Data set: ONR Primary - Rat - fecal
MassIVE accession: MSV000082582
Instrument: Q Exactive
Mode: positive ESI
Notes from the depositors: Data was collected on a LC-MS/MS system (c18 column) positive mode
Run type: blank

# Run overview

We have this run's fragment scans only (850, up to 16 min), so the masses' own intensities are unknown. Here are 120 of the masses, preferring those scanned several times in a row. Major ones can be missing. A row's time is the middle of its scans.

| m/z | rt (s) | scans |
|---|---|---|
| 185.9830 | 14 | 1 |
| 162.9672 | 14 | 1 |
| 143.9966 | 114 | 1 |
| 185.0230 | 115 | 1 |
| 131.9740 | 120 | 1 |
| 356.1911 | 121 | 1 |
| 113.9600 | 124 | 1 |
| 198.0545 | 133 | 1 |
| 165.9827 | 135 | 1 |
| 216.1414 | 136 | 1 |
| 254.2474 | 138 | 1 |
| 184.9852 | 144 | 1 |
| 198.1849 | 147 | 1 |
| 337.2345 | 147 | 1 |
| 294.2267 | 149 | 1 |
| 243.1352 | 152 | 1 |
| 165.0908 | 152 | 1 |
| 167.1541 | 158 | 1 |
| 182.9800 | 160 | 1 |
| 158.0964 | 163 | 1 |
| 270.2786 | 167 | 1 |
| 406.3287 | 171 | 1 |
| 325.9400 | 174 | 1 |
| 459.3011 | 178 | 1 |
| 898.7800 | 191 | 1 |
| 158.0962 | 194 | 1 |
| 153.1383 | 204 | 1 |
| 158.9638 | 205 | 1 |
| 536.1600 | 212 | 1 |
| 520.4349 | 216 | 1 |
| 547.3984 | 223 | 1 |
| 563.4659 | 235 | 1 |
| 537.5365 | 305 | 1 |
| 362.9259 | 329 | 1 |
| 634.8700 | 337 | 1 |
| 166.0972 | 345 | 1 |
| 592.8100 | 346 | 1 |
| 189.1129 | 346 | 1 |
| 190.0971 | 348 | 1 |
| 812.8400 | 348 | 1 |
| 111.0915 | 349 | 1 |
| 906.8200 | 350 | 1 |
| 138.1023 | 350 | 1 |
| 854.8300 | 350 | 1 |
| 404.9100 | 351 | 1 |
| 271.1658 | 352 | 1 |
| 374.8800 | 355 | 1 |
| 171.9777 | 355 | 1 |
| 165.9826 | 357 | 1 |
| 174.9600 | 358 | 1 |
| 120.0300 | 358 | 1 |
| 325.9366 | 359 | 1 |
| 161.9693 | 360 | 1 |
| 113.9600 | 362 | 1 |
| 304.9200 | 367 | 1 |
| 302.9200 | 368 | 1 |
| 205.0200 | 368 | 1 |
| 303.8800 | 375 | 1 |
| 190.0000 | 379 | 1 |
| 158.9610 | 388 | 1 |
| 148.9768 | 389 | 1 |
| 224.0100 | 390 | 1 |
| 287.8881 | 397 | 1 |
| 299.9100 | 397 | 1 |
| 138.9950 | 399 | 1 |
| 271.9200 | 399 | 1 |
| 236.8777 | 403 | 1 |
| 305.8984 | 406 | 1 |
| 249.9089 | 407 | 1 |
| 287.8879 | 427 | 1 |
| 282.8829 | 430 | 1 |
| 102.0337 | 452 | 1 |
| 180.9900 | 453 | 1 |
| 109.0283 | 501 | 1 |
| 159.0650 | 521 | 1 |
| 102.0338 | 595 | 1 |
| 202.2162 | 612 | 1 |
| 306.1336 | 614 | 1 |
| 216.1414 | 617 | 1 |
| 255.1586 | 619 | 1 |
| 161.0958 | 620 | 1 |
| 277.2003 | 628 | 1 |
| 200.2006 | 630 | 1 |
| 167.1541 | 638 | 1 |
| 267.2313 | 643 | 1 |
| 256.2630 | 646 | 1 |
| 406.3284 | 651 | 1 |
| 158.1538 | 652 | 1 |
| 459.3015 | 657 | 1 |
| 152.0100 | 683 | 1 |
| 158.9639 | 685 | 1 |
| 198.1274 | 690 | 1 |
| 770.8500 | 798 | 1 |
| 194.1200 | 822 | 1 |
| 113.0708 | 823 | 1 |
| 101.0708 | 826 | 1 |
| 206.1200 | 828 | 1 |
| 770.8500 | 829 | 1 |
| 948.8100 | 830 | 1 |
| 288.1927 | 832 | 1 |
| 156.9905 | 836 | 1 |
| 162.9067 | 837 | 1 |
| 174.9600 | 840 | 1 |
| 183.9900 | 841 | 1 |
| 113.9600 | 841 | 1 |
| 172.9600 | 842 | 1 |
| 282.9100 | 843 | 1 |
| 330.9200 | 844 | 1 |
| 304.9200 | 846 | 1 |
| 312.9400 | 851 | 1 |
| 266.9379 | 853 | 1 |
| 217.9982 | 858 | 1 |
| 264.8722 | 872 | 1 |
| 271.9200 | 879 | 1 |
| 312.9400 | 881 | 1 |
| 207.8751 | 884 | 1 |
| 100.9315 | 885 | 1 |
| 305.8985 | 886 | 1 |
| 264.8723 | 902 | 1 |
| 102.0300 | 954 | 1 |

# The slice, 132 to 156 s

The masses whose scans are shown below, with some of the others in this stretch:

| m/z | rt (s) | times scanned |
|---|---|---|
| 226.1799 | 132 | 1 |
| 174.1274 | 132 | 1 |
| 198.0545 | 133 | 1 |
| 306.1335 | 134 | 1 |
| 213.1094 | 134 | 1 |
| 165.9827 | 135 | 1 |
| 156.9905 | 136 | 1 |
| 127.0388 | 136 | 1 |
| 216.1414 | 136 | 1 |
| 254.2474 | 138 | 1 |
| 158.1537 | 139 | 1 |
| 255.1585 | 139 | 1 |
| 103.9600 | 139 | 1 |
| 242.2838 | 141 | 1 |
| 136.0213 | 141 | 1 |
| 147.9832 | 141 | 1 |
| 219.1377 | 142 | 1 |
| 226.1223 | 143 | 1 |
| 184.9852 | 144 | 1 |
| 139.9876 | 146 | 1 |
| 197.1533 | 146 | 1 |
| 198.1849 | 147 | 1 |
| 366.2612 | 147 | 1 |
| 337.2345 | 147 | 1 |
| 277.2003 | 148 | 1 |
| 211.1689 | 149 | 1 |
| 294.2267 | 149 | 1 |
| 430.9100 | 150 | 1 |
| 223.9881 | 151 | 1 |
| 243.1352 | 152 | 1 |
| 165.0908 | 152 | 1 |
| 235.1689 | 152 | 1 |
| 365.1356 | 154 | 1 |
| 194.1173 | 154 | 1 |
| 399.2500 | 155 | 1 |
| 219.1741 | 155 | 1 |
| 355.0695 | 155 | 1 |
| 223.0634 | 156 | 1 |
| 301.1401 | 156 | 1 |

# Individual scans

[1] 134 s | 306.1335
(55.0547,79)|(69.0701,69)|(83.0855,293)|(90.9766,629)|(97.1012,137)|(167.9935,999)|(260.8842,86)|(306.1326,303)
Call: Unknown.

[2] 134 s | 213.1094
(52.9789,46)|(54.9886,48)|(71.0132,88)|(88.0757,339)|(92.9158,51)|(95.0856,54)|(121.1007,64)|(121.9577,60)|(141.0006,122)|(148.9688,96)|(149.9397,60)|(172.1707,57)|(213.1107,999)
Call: Not annotated.

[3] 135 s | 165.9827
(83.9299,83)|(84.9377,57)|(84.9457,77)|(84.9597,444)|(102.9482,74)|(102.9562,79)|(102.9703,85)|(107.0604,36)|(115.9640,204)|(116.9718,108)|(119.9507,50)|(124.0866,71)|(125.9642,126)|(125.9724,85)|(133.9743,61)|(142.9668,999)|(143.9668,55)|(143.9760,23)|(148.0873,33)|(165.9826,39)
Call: Likely inorganic or metal-containing ion.

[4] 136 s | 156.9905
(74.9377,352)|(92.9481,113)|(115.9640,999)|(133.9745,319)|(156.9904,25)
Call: Likely inorganic or metal-containing ion.

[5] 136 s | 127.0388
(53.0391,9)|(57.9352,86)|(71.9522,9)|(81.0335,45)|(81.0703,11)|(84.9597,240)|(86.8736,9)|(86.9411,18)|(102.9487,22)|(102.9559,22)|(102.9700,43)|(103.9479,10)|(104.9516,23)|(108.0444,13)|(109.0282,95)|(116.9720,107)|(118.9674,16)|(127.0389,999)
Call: The ion is C6H7O3+.

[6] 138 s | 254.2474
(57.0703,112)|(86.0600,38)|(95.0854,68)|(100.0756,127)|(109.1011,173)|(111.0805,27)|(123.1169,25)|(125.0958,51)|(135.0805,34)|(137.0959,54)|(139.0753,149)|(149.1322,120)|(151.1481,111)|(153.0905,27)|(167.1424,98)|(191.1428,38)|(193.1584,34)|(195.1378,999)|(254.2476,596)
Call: Tentative composition C16H32NO+. Another ion of the same compound would help confirm this. Some main peaks are unassigned, so the spectrum may be mixed.

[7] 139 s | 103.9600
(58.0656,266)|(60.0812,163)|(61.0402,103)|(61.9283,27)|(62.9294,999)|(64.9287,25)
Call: Likely inorganic or metal-containing ion.

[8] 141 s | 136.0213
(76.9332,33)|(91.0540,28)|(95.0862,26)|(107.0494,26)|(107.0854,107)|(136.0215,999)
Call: No annotation.

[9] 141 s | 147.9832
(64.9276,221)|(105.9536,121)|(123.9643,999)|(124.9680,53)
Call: Likely inorganic or metal-containing ion.

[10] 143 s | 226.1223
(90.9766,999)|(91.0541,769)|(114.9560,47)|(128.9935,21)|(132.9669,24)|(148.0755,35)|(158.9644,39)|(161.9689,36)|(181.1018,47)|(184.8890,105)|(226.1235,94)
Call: The ion is C15H16NO+. Some main peaks are unassigned, so the spectrum may be mixed.

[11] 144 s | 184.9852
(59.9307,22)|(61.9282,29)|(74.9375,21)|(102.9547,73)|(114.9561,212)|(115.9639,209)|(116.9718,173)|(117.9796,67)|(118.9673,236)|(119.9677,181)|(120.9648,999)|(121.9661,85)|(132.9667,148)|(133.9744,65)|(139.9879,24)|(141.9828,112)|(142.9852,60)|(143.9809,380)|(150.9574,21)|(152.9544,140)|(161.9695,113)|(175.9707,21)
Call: Likely inorganic or metal-containing ion.

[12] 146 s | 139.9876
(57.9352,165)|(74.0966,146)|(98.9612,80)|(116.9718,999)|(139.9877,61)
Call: Likely inorganic or metal-containing ion.

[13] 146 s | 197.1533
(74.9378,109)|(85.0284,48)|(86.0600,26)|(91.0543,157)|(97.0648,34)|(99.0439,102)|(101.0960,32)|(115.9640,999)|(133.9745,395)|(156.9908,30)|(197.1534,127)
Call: Tentative composition C12H21O2+. Some main peaks are unassigned, so the spectrum may be mixed.

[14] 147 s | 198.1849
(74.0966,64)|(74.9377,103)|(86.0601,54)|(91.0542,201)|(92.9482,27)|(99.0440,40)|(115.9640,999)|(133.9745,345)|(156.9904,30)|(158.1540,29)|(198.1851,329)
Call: Tentative composition C12H24NO+. This scan alone may not settle the call. Some main peaks are unassigned, so the spectrum may be mixed.

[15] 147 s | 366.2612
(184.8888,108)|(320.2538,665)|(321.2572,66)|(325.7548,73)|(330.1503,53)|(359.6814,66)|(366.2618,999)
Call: Tentative composition C19H37NNaO4+. This scan alone may not settle the call.

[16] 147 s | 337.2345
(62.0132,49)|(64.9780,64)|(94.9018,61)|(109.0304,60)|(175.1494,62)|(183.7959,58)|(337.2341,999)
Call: Tentative composition C18H34NaO4+. Another ion of the same compound would help confirm this.

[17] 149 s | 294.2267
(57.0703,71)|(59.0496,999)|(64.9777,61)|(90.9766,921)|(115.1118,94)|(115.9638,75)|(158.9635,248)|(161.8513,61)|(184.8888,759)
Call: Tentative composition C14H32NO5+. This scan alone may not settle the call. Some main peaks are unassigned, so the spectrum may be mixed.

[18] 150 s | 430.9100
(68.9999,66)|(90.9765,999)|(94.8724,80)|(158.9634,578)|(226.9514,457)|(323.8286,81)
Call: Likely salt cluster ion.

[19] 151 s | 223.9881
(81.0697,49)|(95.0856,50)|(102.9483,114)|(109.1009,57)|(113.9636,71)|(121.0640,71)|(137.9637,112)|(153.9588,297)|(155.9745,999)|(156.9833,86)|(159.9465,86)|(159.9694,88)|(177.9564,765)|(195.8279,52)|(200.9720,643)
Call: Likely inorganic or metal-containing ion.

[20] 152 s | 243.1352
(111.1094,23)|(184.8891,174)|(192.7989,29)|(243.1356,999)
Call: The ion is C14H20NaO2+. Another ion of the same compound would help confirm this.

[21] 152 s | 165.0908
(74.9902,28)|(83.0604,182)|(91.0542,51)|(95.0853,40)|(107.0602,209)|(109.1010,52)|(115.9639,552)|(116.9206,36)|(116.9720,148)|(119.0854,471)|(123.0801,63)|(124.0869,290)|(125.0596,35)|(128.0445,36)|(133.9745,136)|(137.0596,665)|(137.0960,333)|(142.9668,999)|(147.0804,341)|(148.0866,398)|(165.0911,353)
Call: Ion C10H13O2+, likely [M+H]+ of C10H12O2; structure open.

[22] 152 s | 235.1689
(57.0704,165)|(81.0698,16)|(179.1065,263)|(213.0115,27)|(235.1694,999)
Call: [M+H]+ of C15H22O2; best candidate, uncertain: 3,5-Ditert-butyl-4-hydroxybenzaldehyde, CC(C)(C)c1cc(C=O)cc(C(C)(C)C)c1O.
Peak formulas, by exact mass:
  235.1694: C15H23O2+ (precursor)
  179.1065: C11H15O2+ (C4H8 lost)
  81.0698: C6H9+
  57.0704: C4H9+
Chance of each structure for C15H22O2 [M+H]+:
  0.55 3,5-Ditert-butyl-4-hydroxybenzaldehyde, CC(C)(C)c1cc(C=O)cc(C(C)(C)C)c1O
  0.06 3,5-Di-tert-butylsalicylaldehyde, CC(C)(C)c1cc(C=O)c(O)c(C(C)(C)C)c1
  0.39 not listed

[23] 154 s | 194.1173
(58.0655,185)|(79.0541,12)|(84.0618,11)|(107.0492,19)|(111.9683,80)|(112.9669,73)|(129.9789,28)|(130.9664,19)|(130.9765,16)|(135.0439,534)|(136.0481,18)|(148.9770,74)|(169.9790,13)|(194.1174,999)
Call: Ion C11H16NO2+, likely [M]+ of C11H16NO2; structure open.
Peak formulas, by exact mass:
  194.1174: C11H16NO2+ (precursor)
  135.0439: C8H7O2+ (C3H9N lost)
  58.0655: C3H8N+
Chance of each structure for C11H16NO2 [M]+:
  0.32 (4-carboxyphenyl)methyl-trimethylazanium, C[N+](C)(C)Cc1ccc(C(=O)O)cc1
  0.68 not listed

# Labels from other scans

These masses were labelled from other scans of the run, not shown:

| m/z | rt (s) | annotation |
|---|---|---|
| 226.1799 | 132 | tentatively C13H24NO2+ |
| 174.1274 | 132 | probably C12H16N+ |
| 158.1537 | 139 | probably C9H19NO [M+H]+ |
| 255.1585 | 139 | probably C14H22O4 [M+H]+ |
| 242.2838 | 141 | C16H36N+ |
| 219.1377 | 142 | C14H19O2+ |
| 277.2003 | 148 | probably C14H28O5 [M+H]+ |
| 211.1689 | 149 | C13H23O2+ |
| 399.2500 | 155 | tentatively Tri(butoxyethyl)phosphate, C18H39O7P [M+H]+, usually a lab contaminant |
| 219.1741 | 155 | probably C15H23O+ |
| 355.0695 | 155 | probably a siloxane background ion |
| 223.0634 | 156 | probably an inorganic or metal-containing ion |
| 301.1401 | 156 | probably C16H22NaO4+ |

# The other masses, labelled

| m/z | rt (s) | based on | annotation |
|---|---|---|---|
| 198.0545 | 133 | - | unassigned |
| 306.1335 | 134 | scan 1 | unassigned |
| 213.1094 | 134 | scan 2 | unassigned |
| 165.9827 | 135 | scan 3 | probably an inorganic or metal-containing ion |
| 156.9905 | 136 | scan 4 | probably an inorganic or metal-containing ion |
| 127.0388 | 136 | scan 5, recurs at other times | probably C6H7O3+ (perhaps background, or a peak's tail) |
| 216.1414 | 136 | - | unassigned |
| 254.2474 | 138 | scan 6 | tentatively C16H32NO+ (the spectrum may be mixed) |
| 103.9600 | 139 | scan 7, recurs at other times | probably an inorganic or metal-containing ion (perhaps background, or a peak's tail) |
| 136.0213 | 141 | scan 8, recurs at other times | unassigned (perhaps background, or a peak's tail) |
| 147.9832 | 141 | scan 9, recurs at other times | probably an inorganic or metal-containing ion (perhaps background, or a peak's tail) |
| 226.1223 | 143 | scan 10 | probably C15H16NO+ (the spectrum may be mixed) |
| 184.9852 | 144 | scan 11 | probably an inorganic or metal-containing ion |
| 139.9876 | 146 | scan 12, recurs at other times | probably an inorganic or metal-containing ion (perhaps background, or a peak's tail) |
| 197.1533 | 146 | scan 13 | tentatively C12H21O2+ (the spectrum may be mixed) |
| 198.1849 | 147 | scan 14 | tentatively C12H24NO+ (the spectrum may be mixed) |
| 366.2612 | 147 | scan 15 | tentatively C19H37NNaO4+ |
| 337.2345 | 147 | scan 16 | tentatively C18H34NaO4+ |
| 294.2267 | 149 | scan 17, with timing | probably [M+NH4]+ of the molecule that gives 277.2003 (C14H28O5) |
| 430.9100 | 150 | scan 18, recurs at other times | probably a salt cluster ion (perhaps background, or a peak's tail) |
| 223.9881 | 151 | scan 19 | probably an inorganic or metal-containing ion |
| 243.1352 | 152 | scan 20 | probably C14H20NaO2+ |
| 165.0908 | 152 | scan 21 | probably C10H12O2 [M+H]+ |
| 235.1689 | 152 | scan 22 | tentatively 3,5-Ditert-butyl-4-hydroxybenzaldehyde, C15H22O2 [M+H]+, usually a lab contaminant |
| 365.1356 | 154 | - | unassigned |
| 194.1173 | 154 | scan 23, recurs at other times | probably C11H16NO2 [M]+ (perhaps background, or a peak's tail) |

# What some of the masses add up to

- At 148 s, 2 masses probably come from one molecule, C14H28O5: 277.2003 [M+H]+ and 294.2267 [M+NH4]+.